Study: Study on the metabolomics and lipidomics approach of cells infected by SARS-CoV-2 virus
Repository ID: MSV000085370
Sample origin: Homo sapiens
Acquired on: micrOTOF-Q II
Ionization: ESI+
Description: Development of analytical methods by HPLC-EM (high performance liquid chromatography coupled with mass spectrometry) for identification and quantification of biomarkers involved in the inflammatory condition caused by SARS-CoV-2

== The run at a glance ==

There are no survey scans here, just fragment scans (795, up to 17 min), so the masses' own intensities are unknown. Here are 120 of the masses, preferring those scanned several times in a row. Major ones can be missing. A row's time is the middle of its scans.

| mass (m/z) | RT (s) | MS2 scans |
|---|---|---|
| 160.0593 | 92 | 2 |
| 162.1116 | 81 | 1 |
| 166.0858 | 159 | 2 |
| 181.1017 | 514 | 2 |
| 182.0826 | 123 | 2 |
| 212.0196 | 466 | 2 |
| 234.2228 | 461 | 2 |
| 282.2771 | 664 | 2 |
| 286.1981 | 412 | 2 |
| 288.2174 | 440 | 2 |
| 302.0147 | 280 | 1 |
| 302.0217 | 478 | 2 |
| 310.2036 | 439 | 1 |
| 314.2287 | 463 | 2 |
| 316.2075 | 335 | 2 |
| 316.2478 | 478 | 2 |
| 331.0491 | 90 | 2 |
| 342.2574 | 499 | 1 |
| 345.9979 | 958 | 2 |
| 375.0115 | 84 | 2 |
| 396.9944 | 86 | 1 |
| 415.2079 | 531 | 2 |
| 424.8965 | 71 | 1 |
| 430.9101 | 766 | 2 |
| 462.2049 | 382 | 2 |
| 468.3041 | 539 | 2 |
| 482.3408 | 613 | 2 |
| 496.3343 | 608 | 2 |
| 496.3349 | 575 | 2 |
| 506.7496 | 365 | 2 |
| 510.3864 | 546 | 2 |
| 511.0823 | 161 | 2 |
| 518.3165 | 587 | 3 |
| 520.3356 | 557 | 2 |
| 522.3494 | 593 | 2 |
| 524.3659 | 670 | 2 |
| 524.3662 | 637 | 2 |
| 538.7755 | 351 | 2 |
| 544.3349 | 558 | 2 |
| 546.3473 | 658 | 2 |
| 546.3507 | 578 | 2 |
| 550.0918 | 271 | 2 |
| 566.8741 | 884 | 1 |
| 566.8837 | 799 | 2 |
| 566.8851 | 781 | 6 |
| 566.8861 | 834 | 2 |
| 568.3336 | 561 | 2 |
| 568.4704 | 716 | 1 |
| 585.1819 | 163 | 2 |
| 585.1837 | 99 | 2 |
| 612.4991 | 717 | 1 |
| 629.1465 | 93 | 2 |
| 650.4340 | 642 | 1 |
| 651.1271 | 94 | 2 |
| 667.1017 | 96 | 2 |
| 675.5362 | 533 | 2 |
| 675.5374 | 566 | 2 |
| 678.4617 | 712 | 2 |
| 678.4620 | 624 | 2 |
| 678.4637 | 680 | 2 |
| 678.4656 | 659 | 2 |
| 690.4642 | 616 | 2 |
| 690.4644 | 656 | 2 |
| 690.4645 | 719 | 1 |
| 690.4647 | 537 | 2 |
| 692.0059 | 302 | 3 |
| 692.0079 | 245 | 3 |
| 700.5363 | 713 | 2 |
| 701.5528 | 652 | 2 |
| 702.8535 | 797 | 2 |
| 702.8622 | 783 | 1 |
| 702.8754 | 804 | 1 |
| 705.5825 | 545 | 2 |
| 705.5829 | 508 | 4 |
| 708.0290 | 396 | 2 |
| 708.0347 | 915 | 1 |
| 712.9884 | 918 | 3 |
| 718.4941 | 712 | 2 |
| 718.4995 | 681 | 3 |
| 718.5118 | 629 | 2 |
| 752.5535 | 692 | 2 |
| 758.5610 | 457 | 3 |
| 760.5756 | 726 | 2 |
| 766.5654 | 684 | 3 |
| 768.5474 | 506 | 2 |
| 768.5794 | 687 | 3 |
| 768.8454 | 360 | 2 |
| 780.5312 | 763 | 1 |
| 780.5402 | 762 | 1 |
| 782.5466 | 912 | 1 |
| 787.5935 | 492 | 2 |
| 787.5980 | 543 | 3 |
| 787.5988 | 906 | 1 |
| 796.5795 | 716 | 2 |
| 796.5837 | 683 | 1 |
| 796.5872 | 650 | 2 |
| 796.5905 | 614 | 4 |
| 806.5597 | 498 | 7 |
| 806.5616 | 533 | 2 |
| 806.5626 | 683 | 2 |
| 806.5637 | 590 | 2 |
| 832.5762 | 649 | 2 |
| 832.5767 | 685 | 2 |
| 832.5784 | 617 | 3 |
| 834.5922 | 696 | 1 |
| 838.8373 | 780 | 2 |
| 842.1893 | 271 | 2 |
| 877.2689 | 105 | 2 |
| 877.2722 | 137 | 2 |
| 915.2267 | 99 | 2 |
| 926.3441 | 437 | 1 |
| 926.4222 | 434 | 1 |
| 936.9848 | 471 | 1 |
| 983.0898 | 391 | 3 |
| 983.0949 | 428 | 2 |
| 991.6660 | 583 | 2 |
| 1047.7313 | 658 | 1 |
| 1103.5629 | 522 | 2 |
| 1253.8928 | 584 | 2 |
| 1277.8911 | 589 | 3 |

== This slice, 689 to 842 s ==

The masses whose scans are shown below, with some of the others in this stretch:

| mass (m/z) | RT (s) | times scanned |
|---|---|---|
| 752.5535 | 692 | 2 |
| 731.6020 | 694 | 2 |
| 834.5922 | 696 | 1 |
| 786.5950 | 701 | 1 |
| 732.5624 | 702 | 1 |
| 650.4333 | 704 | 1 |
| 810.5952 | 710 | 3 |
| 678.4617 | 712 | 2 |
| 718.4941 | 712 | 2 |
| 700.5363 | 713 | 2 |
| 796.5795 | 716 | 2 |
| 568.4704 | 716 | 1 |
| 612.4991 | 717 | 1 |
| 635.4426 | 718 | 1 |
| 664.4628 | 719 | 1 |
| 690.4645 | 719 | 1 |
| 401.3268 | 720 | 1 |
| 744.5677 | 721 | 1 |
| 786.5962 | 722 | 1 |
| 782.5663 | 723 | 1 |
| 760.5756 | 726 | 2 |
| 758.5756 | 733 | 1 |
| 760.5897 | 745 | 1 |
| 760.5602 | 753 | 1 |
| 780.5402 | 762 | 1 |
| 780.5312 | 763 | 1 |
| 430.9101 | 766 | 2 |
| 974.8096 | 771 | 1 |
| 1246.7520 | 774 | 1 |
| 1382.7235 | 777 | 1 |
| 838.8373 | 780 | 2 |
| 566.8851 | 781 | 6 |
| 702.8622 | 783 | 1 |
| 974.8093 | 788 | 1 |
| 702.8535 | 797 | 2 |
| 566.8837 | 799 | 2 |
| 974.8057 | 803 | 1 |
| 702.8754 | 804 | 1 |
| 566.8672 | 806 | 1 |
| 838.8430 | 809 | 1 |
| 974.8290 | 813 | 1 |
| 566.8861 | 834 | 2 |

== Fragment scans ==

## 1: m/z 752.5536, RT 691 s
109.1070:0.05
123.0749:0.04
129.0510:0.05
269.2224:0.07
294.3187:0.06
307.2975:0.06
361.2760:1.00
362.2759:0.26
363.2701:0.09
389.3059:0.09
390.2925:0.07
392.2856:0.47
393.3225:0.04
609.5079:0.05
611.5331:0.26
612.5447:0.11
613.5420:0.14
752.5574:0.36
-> Probably PE O-38:5, C43H78NO7P, as [M+H]+.
Assigned peaks: 307.2975 C21H39O+; 361.2760 C26H35N+•; 611.5331 C41H71O3+; 612.5447 C37H75NO3P+; 752.5574 C43H79NO7P+ precursor

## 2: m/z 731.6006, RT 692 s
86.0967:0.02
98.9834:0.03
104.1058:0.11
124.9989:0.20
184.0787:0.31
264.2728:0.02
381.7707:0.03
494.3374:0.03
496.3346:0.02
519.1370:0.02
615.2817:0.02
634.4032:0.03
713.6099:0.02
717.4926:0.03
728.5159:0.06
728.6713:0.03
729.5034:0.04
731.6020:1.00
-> The ion is C41H84N2O6P+.

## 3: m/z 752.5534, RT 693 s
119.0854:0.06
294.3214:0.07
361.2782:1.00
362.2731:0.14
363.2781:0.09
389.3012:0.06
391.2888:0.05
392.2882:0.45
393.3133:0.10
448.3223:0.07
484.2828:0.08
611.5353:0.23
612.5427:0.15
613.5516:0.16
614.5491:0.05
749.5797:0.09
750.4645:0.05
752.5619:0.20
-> The ion is C43H79NO7P+. Class: Glycerophospholipids.
Assigned peaks: 119.0854 C9H11+; 389.3012 C25H41O3+; 392.2882 C20H43NO4P+; 393.3133 C28H41O+; 611.5353 C41H71O3+; 612.5427 C37H75NO3P+; 613.5516 C41H73O3+; 752.5619 C43H79NO7P+ precursor

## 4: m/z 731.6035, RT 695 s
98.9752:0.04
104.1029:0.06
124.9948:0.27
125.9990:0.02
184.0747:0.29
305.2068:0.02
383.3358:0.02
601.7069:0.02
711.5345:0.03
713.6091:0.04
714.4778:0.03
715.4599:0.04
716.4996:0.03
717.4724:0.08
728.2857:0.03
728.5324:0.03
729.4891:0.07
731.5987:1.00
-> Tentative composition C41H84N2O6P+.

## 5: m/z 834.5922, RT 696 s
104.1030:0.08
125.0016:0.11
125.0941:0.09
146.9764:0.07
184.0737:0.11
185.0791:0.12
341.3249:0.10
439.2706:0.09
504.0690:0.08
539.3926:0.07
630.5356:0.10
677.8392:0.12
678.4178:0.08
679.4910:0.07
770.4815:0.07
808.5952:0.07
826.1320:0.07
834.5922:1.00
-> Tentative composition C48H85NO8P+.

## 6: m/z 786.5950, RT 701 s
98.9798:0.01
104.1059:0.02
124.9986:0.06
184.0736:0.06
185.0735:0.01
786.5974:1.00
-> Lipid: PC 36:2 (C44H84NO8P, [M+H]+).
Assigned peaks: 104.1059 C5H14NO+; 124.9986 C2H6O4P+; 786.5974 C44H85NO8P+ precursor

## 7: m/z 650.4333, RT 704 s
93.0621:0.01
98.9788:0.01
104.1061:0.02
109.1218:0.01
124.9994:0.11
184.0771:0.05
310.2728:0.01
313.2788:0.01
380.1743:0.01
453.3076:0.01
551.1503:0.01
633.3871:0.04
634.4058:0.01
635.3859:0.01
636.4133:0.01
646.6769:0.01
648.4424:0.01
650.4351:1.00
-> Tentatively the lipid PC 25:1;O (C33H64NO9P, [M+H]+).
Assigned peaks: 104.1061 C5H14NO+; 124.9994 C2H6O4P+; 310.2728 C19H36NO2+; 634.4058 C32H61NO9P+; 650.4351 C33H65NO9P+ precursor

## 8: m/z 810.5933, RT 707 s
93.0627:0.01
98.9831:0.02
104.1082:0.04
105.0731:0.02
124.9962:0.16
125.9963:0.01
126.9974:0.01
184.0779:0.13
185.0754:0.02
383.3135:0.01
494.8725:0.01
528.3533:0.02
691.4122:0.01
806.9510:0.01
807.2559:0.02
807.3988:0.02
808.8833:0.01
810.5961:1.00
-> The ion is C46H85NO8P+. This scan alone may not settle the call.

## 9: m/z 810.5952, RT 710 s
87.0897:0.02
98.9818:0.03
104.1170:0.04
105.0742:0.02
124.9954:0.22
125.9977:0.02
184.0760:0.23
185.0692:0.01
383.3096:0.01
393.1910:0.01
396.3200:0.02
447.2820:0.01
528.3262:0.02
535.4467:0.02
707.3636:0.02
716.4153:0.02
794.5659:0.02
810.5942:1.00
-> The ion is C46H85NO8P+.

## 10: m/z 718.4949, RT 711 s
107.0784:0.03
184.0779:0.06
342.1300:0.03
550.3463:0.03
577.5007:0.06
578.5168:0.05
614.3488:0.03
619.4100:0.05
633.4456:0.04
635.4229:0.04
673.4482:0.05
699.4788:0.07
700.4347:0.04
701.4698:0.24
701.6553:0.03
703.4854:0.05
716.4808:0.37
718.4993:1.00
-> Mass differences fit NH3 to 701.4698. Ranked ion formulas (unconfirmed): C40H68N3O8+, score 0.47. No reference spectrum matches.

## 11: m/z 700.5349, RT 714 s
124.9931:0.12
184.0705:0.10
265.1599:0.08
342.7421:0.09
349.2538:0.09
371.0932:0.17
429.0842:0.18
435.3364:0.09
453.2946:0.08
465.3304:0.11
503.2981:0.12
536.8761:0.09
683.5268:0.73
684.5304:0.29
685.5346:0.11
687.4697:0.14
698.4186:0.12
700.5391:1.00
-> No confident formula. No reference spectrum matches.

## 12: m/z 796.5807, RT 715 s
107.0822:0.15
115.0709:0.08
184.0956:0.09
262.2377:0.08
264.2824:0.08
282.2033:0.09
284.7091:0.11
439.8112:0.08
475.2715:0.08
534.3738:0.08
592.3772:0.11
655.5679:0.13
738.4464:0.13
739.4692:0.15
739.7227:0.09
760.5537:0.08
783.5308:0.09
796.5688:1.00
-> [M+H]+ of PE 40:4, C45H82NO8P (rule-based lipid annotation).
Assigned peaks: 184.0956 C9H14NO3+; 262.2377 C14H32NO3+; 282.2033 C16H28NO3+

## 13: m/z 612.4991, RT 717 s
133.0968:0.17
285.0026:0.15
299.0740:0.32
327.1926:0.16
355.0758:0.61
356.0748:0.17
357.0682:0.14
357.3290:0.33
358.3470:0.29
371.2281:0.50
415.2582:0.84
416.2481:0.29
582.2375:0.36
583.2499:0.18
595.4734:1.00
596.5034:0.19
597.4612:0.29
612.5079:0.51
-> Mass differences fit NH3 to 595.4734. No confident formula. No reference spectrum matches.

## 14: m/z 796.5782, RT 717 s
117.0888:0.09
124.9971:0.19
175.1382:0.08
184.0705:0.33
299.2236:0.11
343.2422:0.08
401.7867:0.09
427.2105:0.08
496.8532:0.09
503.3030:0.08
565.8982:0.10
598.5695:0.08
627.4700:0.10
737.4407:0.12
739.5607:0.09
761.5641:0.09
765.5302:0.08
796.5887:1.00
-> Tentative composition C45H83NO8P+.

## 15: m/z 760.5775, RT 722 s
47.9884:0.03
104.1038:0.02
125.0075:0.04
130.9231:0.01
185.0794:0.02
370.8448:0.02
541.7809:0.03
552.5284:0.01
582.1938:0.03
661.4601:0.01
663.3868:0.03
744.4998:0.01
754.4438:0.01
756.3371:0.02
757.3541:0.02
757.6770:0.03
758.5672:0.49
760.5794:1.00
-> Tentative composition C42H83NO8P+.

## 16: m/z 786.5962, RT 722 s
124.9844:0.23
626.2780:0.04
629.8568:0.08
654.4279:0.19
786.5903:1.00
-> Tentative composition C44H85NO8P+. This scan alone may not settle the call.

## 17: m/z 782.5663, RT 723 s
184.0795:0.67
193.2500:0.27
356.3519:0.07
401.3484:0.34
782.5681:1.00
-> Tentative composition C44H81NO8P+. This scan alone may not settle the call.

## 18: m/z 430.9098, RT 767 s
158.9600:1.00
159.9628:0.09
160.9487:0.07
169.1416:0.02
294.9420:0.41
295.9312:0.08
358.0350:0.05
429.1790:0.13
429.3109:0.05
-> Reads as salt cluster ion.

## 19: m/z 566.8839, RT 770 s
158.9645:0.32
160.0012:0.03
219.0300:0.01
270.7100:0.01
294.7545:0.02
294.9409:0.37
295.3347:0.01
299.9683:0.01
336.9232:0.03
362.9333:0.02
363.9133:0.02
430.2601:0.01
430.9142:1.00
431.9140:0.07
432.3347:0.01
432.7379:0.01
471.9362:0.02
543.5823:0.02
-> Reads as salt cluster ion.

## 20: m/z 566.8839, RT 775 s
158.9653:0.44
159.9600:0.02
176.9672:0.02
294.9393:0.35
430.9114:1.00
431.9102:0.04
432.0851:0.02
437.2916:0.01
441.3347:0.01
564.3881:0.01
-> Reads as salt cluster ion.

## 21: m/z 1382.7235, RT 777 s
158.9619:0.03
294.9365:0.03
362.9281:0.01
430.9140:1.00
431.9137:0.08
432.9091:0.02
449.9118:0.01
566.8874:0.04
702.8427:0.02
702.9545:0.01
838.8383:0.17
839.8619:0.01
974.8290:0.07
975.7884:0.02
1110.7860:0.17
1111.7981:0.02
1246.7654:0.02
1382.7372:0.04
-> Probably not a sample metabolite as such: salt cluster ion, C17H8O25F24P2Na11+.

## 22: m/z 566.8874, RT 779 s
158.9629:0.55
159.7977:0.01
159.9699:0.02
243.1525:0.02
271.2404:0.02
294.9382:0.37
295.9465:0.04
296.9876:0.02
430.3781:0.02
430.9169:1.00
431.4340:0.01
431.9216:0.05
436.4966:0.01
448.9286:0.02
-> Reads as salt cluster ion.

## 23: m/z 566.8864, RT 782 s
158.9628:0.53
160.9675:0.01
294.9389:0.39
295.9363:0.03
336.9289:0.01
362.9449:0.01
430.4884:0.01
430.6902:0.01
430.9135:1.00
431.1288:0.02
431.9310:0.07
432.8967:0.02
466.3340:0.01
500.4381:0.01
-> Reads as salt cluster ion.

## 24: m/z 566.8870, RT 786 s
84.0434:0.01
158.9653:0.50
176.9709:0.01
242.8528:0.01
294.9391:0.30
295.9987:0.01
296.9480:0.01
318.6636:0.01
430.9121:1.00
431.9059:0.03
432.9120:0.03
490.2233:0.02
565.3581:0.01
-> Reads as salt cluster ion.

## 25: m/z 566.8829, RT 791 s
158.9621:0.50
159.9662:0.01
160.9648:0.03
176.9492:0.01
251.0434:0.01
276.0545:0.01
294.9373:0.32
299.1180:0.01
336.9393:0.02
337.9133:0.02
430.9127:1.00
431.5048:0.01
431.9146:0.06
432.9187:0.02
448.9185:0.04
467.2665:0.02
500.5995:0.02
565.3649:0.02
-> Reads as inorganic or metal-containing ion.

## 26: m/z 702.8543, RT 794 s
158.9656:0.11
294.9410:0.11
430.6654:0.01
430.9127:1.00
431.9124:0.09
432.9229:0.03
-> Probably not a sample metabolite as such: salt cluster ion, C10H10O20Na11+.

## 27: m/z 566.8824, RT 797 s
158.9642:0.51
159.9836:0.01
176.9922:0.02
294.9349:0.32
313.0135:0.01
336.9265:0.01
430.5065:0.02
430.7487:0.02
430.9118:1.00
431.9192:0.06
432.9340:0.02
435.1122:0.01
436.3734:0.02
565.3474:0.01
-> Reads as inorganic or metal-containing ion.

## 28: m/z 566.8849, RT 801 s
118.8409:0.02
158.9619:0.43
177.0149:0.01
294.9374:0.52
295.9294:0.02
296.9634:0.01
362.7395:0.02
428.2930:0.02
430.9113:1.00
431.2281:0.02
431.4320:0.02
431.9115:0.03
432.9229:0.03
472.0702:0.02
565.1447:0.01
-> Reads as salt cluster ion.

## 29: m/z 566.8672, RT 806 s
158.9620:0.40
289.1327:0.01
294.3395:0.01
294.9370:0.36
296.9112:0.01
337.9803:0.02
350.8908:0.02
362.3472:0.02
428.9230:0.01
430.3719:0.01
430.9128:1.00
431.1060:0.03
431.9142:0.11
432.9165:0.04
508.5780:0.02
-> Reads as inorganic or metal-containing ion.

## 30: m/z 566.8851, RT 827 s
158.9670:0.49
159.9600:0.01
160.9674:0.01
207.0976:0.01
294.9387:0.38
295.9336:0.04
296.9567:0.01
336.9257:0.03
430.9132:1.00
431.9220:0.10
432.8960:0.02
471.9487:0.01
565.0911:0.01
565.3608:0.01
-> Reads as salt cluster ion.

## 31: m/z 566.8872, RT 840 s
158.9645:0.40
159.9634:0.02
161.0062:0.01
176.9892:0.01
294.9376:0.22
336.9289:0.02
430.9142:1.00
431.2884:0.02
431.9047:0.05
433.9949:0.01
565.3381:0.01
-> Reads as salt cluster ion.

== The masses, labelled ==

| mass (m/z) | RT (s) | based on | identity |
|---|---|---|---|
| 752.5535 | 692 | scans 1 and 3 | likely PE O-38:5, C43H78NO7P [M+H]+ |
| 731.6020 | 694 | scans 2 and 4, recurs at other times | probably C41H84N2O6P+ (perhaps background, or a peak's tail) |
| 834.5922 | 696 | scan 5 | tentatively C48H85NO8P+ |
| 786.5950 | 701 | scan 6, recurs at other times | PC 36:2, C44H84NO8P [M+H]+ (perhaps background, or a peak's tail) |
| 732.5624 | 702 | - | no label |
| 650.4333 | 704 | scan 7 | tentatively PC 25:1;O, C33H64NO9P [M+H]+ |
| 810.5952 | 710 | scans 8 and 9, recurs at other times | probably C46H85NO8P+ (perhaps background, or a peak's tail) |
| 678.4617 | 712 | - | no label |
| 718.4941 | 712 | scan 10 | no label |
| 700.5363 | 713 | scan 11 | no label |
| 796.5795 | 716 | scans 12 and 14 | PE 40:4, C45H82NO8P [M+H]+ |
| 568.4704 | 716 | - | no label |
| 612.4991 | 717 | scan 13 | no label |
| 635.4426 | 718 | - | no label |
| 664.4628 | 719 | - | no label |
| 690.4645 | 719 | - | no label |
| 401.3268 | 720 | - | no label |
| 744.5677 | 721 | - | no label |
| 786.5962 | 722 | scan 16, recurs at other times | tentatively C44H85NO8P+ (perhaps background, or a peak's tail) |
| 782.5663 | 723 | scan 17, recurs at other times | tentatively C44H81NO8P+ (perhaps background, or a peak's tail) |
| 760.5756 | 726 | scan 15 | tentatively C42H83NO8P+ |
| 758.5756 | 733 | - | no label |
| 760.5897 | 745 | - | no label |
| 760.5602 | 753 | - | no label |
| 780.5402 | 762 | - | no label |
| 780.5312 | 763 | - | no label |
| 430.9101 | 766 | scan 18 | probably a salt cluster ion |
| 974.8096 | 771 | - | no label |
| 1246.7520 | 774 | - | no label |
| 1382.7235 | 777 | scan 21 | probably a salt cluster ion |
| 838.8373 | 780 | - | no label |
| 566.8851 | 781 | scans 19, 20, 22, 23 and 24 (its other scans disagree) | probably a salt cluster ion |
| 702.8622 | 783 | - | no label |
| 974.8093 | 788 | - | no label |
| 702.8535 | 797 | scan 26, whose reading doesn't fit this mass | no label |
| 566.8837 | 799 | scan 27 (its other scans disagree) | probably an inorganic or metal-containing ion |
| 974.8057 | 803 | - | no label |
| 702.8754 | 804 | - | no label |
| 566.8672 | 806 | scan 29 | probably an inorganic or metal-containing ion |
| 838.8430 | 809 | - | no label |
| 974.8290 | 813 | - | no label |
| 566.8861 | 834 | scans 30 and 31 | probably a salt cluster ion |